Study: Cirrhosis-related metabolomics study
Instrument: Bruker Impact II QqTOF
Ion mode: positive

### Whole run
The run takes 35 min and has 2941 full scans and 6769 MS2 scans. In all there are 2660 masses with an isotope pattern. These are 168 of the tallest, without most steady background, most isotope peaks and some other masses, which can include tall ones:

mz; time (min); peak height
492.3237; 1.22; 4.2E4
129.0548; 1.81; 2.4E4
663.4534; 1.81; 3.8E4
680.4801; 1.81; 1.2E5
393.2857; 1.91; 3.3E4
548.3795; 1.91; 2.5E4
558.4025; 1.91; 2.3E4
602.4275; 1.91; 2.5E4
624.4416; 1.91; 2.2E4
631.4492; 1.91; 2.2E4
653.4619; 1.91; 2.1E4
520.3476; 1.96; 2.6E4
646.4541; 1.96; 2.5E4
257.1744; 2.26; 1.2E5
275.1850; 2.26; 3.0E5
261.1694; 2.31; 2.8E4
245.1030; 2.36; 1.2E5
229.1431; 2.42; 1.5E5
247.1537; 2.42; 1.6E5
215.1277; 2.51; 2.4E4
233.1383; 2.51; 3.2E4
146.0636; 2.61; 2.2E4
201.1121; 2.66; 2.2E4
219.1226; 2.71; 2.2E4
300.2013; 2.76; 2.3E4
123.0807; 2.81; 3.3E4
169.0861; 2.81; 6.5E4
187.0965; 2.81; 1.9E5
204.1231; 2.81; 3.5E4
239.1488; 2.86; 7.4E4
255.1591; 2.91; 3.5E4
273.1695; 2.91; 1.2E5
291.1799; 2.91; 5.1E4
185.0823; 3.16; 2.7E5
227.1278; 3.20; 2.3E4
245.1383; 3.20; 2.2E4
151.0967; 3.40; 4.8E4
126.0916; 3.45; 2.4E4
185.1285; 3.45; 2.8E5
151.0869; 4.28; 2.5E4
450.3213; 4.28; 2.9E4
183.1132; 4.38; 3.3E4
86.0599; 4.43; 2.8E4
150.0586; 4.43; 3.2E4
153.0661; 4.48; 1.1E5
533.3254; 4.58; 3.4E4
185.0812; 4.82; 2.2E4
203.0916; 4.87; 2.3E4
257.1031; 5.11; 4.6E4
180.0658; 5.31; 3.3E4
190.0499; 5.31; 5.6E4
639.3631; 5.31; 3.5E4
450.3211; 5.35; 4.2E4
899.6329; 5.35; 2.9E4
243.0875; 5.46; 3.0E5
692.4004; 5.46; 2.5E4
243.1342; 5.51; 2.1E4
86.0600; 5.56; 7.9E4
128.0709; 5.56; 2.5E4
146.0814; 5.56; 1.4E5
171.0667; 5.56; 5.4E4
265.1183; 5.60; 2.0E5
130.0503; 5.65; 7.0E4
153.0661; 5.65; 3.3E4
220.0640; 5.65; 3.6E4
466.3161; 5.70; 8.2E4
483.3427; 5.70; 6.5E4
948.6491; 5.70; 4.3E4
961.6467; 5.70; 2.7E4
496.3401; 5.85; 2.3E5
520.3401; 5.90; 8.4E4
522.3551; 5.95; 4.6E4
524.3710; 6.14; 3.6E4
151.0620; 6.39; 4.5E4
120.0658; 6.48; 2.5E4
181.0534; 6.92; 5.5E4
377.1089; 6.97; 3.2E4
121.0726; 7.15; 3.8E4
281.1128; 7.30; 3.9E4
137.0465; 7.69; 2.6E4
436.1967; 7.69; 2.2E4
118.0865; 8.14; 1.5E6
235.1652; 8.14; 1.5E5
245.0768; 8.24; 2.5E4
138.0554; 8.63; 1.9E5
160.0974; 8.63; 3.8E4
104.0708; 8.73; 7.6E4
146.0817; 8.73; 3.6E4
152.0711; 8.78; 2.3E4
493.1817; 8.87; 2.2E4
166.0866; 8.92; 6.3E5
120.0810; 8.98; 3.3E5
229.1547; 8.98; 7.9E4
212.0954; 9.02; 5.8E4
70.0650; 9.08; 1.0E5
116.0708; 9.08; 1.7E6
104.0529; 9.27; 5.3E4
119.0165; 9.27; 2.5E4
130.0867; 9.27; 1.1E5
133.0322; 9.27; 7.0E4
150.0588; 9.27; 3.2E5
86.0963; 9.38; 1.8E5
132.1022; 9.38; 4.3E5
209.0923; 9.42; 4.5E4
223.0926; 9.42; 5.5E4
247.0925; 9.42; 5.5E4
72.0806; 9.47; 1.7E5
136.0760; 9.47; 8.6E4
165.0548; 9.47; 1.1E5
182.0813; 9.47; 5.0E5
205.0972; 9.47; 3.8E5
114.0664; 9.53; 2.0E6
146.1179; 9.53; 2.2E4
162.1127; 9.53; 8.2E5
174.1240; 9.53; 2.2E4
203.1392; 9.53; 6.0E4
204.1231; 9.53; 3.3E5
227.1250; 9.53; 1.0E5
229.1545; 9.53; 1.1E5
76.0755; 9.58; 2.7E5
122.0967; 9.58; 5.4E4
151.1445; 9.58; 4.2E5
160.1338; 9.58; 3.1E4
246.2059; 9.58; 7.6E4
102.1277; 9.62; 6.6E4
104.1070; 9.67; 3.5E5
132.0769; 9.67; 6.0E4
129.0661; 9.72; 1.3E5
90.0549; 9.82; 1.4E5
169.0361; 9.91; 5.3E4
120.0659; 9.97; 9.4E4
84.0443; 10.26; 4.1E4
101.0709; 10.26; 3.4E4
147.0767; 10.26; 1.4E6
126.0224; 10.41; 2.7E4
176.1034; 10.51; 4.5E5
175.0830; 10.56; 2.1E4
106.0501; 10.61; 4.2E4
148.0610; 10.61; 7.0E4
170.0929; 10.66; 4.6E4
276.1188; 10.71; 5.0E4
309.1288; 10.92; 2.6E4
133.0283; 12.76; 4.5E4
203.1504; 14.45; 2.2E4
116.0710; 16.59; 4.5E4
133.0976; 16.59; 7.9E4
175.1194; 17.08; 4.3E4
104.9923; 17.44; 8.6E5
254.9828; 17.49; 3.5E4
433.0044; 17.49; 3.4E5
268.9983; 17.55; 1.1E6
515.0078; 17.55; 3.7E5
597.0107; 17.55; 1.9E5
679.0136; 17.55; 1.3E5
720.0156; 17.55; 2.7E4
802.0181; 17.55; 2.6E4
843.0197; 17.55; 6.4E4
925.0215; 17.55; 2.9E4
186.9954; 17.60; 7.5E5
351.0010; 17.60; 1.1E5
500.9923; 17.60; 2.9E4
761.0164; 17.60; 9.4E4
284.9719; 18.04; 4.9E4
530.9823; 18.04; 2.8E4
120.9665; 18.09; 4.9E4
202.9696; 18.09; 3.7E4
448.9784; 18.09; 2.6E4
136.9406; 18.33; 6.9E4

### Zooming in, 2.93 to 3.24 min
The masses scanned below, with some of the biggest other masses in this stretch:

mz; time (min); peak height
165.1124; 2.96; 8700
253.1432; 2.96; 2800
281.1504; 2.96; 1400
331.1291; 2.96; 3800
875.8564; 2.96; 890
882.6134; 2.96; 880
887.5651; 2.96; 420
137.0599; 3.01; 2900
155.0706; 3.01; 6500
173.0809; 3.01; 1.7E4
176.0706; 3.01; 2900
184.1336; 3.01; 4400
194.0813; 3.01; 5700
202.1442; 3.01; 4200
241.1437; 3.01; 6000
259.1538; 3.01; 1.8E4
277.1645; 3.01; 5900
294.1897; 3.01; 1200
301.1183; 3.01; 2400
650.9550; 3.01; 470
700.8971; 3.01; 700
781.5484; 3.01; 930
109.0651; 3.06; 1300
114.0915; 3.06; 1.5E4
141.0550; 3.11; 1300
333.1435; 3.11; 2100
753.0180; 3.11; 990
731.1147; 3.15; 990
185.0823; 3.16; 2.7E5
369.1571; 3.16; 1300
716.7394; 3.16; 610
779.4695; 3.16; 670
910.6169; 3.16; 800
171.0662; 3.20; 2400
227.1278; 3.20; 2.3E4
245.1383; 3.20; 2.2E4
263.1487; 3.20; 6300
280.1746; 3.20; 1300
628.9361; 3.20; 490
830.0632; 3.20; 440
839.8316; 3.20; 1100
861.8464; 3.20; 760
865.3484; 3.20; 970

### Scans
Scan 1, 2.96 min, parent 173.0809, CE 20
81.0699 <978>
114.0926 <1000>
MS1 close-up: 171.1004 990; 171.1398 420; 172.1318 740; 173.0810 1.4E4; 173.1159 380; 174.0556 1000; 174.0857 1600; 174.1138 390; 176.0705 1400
Composition C8H13O4+; not identified further. This scan alone may not settle the call. Some main peaks are unassigned, so the spectrum may be mixed.

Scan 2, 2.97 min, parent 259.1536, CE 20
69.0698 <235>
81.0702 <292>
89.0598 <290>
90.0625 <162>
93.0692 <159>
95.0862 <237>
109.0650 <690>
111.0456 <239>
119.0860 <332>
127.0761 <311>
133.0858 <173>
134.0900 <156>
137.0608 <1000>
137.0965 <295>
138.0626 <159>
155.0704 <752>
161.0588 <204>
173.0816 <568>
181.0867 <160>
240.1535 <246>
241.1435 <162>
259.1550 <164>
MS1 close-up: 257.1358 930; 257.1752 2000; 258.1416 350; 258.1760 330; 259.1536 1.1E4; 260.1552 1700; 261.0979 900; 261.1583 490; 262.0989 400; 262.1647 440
Composition C13H23O5+; not identified further. Estimated probability 0.99.
Peak assignments: 69.0698 = C5H9+; 81.0702 = C6H9+; 89.0598 = C4H9O2+; 93.0692 = C7H9+; 95.0862 = C7H11+; 109.0650 = C7H9O+; 111.0456 = C6H7O2+; 119.0860 = C9H11+; 127.0761 = C7H11O2+; 133.0858 = C6H13O3+; 137.0608 = C8H9O2+; 137.0965 = C9H13O+; 155.0704 = C8H11O3+; 161.0588 = C10H9O2+; 173.0816 = C8H13O4+ (loss of C5H10O); 181.0867 = C10H13O3+; 241.1435 = C13H21O4+ (loss of H2O); 259.1550 = precursor

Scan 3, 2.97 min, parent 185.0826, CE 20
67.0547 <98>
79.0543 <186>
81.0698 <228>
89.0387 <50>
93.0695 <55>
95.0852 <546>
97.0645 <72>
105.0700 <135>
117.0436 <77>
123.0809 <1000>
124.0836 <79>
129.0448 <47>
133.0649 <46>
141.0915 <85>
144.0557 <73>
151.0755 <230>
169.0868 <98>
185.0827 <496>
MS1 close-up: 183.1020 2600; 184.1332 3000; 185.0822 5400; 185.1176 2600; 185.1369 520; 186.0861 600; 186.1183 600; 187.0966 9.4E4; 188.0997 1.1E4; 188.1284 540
Composition C10H9N4+; not identified further. This scan alone may not settle the call. Some main peaks are unassigned, so the spectrum may be mixed.

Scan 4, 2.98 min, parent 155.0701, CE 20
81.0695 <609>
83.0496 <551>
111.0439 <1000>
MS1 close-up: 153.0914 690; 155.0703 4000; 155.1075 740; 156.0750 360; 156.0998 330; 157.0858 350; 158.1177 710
Comes out with scan 2, which has this ion among its fragments, so it may be a piece formed before the scan. Going by this scan only: Composition C8H11O3+; not identified further. Estimated probability 0.93.
Peak assignments: 81.0695 = C6H9+ (loss of C2H2O3); 83.0496 = C5H7O+ (loss of C3H4O2); 111.0439 = C6H7O2+ (loss of C2H4O)

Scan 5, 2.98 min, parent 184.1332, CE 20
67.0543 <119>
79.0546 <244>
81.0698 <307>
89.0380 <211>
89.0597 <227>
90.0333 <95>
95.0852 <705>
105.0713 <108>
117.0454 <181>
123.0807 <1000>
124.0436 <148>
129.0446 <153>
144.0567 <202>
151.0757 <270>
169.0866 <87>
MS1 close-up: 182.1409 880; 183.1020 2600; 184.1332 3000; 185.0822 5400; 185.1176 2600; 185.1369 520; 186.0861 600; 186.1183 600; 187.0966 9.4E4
Composition C10H18NO2+; not identified further. Estimated probability 1.00.
Peak assignments: 67.0543 = C5H7+; 79.0546 = C6H7+; 81.0698 = C6H9+; 89.0380 = C7H5+; 90.0333 = C6H4N+; 95.0852 = C7H11+ (loss of C3H7NO2); 105.0713 = C8H9+; 123.0807 = C8H11O+ (loss of C2H7NO)

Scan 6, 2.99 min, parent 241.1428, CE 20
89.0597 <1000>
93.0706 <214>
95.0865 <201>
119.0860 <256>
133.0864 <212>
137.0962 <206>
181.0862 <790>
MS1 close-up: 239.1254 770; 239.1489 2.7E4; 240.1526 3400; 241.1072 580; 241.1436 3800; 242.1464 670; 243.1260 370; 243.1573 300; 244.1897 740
Appears at about the same time as scan 2, which has this ion among its fragments, so it may be a piece formed before the scan. Going by this scan only: Best ion formula, uncertain: C13H21O4+. This scan alone may not settle the call. Estimated probability 0.81.
Peak assignments: 89.0597 = C4H9O2+; 93.0706 = C7H9+; 95.0865 = C7H11+; 119.0860 = C9H11+; 133.0864 = C6H13O3+; 137.0962 = C9H13O+; 181.0862 = C10H13O3+ (loss of C3H8O)

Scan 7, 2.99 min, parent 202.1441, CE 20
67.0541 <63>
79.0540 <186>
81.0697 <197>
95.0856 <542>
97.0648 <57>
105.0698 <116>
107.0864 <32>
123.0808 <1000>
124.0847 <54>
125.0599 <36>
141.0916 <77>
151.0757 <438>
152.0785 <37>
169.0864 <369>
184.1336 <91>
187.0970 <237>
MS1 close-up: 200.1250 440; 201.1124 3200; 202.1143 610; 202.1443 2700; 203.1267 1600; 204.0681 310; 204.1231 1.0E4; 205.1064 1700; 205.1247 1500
Composition C10H20NO3+; not identified further. Estimated probability 0.99.
Peak assignments: 67.0541 = C5H7+; 79.0540 = C6H7+; 81.0697 = C6H9+; 95.0856 = C7H11+; 97.0648 = C6H9O+; 105.0698 = C8H9+; 123.0808 = C8H11O+; 141.0916 = C8H13O2+ (loss of C2H7NO); 184.1336 = C10H18NO2+ (loss of H2O)

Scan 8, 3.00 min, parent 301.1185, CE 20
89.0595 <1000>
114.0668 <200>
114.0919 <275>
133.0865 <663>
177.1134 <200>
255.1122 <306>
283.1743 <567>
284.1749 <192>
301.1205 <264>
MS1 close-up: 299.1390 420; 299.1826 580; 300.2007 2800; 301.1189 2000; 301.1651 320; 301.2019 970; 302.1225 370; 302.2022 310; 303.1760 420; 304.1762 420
Composition C16H17N2O4+; not identified further. This scan alone may not settle the call. Estimated probability 0.97.
Peak assignments: 114.0919 = C6H12NO+; 255.1122 = C15H15N2O2+ (loss of CH2O2); 301.1205 = precursor

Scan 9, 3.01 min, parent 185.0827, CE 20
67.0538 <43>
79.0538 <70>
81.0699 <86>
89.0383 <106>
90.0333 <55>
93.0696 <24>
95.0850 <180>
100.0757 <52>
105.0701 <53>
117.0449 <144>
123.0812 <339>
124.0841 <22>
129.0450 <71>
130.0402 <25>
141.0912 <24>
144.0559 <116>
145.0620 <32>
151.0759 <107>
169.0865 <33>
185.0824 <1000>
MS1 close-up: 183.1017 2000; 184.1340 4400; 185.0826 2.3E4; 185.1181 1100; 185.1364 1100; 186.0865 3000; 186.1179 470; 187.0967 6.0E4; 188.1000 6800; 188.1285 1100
Composition C10H9N4+; not identified further. This scan alone may not settle the call.

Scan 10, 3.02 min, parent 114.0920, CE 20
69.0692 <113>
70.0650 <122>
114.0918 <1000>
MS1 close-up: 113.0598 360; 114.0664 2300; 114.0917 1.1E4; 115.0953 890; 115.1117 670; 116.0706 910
Composition C6H12NO+; not identified further. Estimated probability 0.99.
Candidates for C6H11NO [M+H]+, with the chance of each: 2,4,5-trimethyl-2,5-dihydro-1,3-oxazole, CC1=NC(C)OC1C: 0.11; none of these: 0.89
Peak assignments: 69.0692 = C5H9+ (loss of CH3NO); 70.0650 = C4H8N+ (loss of C2H4O); 114.0918 = precursor

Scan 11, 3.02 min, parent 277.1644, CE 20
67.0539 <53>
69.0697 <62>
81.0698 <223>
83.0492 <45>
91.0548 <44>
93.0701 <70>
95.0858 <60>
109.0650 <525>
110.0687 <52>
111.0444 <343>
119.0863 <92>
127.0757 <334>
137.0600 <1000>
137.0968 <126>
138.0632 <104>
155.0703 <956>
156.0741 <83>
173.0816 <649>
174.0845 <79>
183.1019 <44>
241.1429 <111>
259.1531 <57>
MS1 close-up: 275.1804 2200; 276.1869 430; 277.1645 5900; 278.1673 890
Composition C13H25O6+; not identified further. This ion alone may not settle the call. Estimated probability 0.97.
Peak assignments: 67.0539 = C5H7+; 69.0697 = C5H9+; 81.0698 = C6H9+; 83.0492 = C5H7O+; 91.0548 = C7H7+; 93.0701 = C7H9+; 95.0858 = C7H11+; 109.0650 = C7H9O+; 111.0444 = C6H7O2+; 119.0863 = C9H11+; 127.0757 = C7H11O2+; 137.0600 = C8H9O2+; 137.0968 = C9H13O+; 173.0816 = C8H13O4+; 183.1019 = C10H15O3+; 241.1429 = C13H21O4+ (loss of 2 H2O); 259.1531 = C13H23O5+ (loss of H2O)

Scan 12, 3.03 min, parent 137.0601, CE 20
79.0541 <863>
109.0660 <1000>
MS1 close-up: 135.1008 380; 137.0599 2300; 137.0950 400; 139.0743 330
Appears at about the same time as scan 2, which has this ion among its fragments, so it may be a piece broken off in the ion source. Without that clue: Composition C8H9O2+; not identified further. This scan alone may not settle the call. Estimated probability 0.98.
Peak assignments: 79.0541 = C6H7+ (loss of C2H2O2); 109.0660 = C7H9O+ (loss of CO)

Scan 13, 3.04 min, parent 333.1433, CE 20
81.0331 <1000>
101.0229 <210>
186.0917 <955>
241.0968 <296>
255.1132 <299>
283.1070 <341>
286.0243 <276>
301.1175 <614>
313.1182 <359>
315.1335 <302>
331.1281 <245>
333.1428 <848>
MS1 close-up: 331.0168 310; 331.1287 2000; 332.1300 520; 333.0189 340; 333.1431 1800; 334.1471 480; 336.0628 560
C17H21N2O5+; most likely C17H20N2O5 as [M+H]+. No structure assigned. This scan alone may not settle the call. Estimated probability 0.90.
Peak assignments: 81.0331 = C5H5O+; 101.0229 = C4H5O3+; 186.0917 = C12H12NO+; 241.0968 = C14H13N2O2+ (loss of C3H8O3); 255.1132 = C15H15N2O2+ (loss of C2H6O3); 283.1070 = C16H15N2O3+; 301.1175 = C16H17N2O4+ (loss of CH4O); 315.1335 = C17H19N2O4+ (loss of H2O); 333.1428 = precursor

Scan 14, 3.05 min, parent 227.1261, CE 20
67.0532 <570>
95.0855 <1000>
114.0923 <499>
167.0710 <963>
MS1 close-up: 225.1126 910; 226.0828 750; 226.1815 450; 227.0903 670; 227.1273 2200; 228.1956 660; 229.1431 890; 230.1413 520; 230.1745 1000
Best ion formula, uncertain: C12H19O4+. This scan alone may not settle the call. Estimated probability 0.70.
Peak assignments: 67.0532 = C5H7+; 95.0855 = C7H11+; 167.0710 = C9H11O3+ (loss of C3H8O)

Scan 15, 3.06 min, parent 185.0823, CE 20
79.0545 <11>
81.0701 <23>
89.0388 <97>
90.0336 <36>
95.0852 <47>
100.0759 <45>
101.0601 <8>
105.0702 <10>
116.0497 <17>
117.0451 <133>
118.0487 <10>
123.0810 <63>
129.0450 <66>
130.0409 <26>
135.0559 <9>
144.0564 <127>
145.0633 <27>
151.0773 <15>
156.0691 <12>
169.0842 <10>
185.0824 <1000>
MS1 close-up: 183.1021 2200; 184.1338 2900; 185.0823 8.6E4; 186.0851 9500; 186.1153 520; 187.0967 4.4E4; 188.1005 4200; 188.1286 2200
Composition C10H9N4+; not identified further. Estimated probability 0.97. Class: Diazanaphthalenes.
Peak assignments: 79.0545 = C6H7+; 89.0388 = C7H5+ (loss of C3H4N4); 90.0336 = C6H4N+ (loss of C4H5N3); 116.0497 = C8H6N+ (loss of C2H3N3); 117.0451 = C7H5N2+ (loss of C3H4N2); 129.0450 = C8H5N2+ (loss of C2H4N2); 130.0409 = C7H4N3+ (loss of C3H5N); 144.0564 = C8H6N3+ (loss of C2H3N); 185.0824 = precursor

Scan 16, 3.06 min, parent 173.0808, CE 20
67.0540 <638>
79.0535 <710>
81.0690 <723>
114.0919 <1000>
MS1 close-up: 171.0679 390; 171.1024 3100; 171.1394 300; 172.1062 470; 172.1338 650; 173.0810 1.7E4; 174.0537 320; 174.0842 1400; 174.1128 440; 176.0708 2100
Elutes with scan 2, which has this ion among its fragments, so it may be a piece broken off in the ion source. Without that clue: C8H13O4+; most likely C8H12O4 as [M+H]+. No structure assigned. Estimated probability 0.78.
Candidates for C8H12O4 [M+H]+, with the chance of each: 1-(carboxymethyl)cyclopentane-1-carboxylic acid, O=C(O)CC1(C(=O)O)CCCC1: 0.11; 1,4-Cyclohexanedicarboxylic acid, O=C(O)C1CCC(C(=O)O)CC1: 0.04; 1,3-Cyclohexanedicarboxylic acid, O=C(O)C1CCCC(C(=O)O)C1: 0.03; none of these: 0.82
Peak assignments: 67.0540 = C5H7+; 79.0535 = C6H7+ (loss of C2H6O4); 81.0690 = C6H9+ (loss of C2H4O4)

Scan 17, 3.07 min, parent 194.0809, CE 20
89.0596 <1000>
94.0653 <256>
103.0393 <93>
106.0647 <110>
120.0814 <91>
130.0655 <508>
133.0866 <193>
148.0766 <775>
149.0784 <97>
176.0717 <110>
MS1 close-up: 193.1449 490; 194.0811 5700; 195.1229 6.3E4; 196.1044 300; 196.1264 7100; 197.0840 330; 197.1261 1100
C10H12NO3+; most likely C10H11NO3 as [M+H]+. No structure assigned. Estimated probability 0.97.
Candidates for C10H11NO3 [M+H]+, with the chance of each: 4-(2-aminophenyl)-4-oxobutanoic acid, Nc1ccccc1C(=O)CCC(=O)O: 0.36; 4-Anilino-4-oxobutanoic acid, O=C(O)CCC(=O)Nc1ccccc1: 0.09; none of these: 0.55
Peak assignments: 89.0596 = C4H9O2+; 94.0653 = C6H8N+; 103.0393 = C4H7O3+ (loss of C6H5N); 106.0647 = C7H8N+ (loss of C3H4O3); 120.0814 = C8H10N+ (loss of C2H2O3); 130.0655 = C9H8N+ (loss of CH2O2 + H2O); 148.0766 = C9H10NO+ (loss of CH2O2); 176.0717 = C10H10NO2+ (loss of H2O)

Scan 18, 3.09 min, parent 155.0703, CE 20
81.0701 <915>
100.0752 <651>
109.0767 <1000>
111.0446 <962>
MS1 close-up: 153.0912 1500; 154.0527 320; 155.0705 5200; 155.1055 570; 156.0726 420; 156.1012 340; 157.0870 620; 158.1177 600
Appears at about the same time as scan 2, which has this ion among its fragments, so it may be a piece formed before the scan. From this scan alone: Composition C8H11O3+; not identified further. This scan alone may not settle the call. Estimated probability 0.91.
Peak assignments: 81.0701 = C6H9+ (loss of C2H2O3); 111.0446 = C6H7O2+ (loss of C2H4O)

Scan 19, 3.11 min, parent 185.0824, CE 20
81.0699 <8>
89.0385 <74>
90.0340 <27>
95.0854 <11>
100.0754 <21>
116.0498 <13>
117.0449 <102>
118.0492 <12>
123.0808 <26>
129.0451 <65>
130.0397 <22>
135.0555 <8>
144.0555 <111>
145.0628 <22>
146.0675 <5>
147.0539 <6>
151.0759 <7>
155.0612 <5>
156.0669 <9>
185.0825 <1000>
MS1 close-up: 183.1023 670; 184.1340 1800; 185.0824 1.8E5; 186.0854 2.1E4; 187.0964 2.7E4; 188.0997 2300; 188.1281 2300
Composition C10H9N4+; not identified further. Estimated probability 0.97. Class: Diazanaphthalenes.
Peak assignments: 89.0385 = C7H5+ (loss of C3H4N4); 90.0340 = C6H4N+ (loss of C4H5N3); 116.0498 = C8H6N+ (loss of C2H3N3); 117.0449 = C7H5N2+ (loss of C3H4N2); 129.0451 = C8H5N2+ (loss of C2H4N2); 130.0397 = C7H4N3+ (loss of C3H5N); 144.0555 = C8H6N3+ (loss of C2H3N); 185.0825 = precursor

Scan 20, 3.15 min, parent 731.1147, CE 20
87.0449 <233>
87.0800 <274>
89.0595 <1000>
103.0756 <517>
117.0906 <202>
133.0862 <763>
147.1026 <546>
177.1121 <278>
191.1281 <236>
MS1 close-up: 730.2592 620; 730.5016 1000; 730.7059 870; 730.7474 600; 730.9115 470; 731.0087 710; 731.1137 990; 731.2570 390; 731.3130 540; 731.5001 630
Fragments with one fitting formula: 89.0595 C4H9O2+, 87.0449 C4H7O2+. Commonly read as 89.0595 (polyethylene glycol unit), though other structures fit. Tentative formulas, best first: C25H31O25+, score 0.25. The spectrum may be mixed.

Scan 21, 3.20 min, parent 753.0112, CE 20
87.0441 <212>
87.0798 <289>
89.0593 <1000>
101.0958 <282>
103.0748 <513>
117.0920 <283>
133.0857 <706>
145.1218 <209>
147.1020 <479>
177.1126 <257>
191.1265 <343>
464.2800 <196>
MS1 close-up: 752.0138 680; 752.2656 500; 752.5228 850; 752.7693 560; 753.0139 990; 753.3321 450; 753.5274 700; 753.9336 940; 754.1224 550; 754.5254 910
Fragments with one fitting formula: 89.0593 C4H9O2+, 87.0441 C4H7O2+. Commonly read as 89.0593 (polyethylene glycol unit), though other structures fit. The spectrum may be mixed.

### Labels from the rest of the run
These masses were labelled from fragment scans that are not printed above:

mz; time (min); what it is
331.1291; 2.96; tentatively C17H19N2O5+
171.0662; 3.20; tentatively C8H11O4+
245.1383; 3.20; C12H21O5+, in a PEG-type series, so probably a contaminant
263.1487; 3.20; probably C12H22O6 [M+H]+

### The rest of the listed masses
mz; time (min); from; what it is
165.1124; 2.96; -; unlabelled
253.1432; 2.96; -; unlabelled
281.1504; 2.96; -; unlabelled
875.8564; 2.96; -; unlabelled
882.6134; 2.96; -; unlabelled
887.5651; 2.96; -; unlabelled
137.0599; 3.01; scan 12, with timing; C8H9O2+, probably an in-source fragment of the molecule that gives 277.1645 (C13H24O6)
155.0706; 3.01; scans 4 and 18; C8H11O3+
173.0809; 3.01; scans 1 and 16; probably C8H12O4 [M+H]+
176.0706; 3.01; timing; probably [M+H-H2O]+ of the molecule that gives 194.0813 (C10H11NO3)
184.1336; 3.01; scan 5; C10H18NO2+
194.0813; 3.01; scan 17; probably C10H11NO3 [M+H]+
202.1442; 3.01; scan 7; C10H20NO3+
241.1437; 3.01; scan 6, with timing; probably [M+H-2H2O]+ of the molecule that gives 277.1645 (C13H24O6)
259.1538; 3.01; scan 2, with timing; probably [M+H-H2O]+ of the molecule that gives 277.1645 (C13H24O6)
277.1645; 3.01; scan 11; probably C13H25O6+, which with 294.1897, 259.1538, 241.1437, 109.0651 and 137.0599 fits [M+H]+ of C13H24O6
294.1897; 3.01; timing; probably [M+NH4]+ of the molecule that gives 277.1645 (C13H24O6)
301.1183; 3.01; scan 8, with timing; C16H17N2O4+, probably an in-source fragment of the molecule that gives 333.1435 (C17H20N2O5)
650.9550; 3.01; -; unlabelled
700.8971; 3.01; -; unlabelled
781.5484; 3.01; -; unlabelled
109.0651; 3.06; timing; probably an in-source fragment of the molecule that gives 277.1645 (C13H24O6)
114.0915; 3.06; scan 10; C6H12NO+
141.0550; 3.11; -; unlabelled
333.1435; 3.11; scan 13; probably C17H20N2O5 [M+H]+
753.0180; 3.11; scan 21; unlabelled
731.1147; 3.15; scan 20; unlabelled
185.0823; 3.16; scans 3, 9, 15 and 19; probably C10H9N4+ (the spectrum may be mixed)
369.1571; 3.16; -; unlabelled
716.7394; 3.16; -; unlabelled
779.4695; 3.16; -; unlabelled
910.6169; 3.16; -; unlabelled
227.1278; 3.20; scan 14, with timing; probably [M+H-2H2O]+ of the molecule that gives 263.1487 (C12H22O6)
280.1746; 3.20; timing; probably [M+NH4]+ of the molecule that gives 263.1487 (C12H22O6)
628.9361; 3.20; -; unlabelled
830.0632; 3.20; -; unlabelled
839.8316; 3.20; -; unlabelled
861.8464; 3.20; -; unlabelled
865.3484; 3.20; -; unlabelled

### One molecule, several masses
- At 3.01 min, 2 masses probably come from one molecule, C10H11NO3: 194.0813 [M+H]+ and 176.0706 [M+H-H2O]+.
- At 3.01 min, 6 masses probably come from one molecule, C13H24O6: 277.1645 [M+H]+, 294.1897 [M+NH4]+, 259.1538 [M+H-H2O]+, 241.1437 [M+H-2H2O]+, 109.0651 fragment and 137.0599 fragment.
- At 3.11 min, 2 masses probably come from one molecule, C17H20N2O5: 333.1435 [M+H]+ and 301.1183 fragment.
- At 3.20 min, 3 masses probably come from one molecule, C12H22O6: 263.1487 [M+H]+, 280.1746 [M+NH4]+ and 227.1278 [M+H-2H2O]+.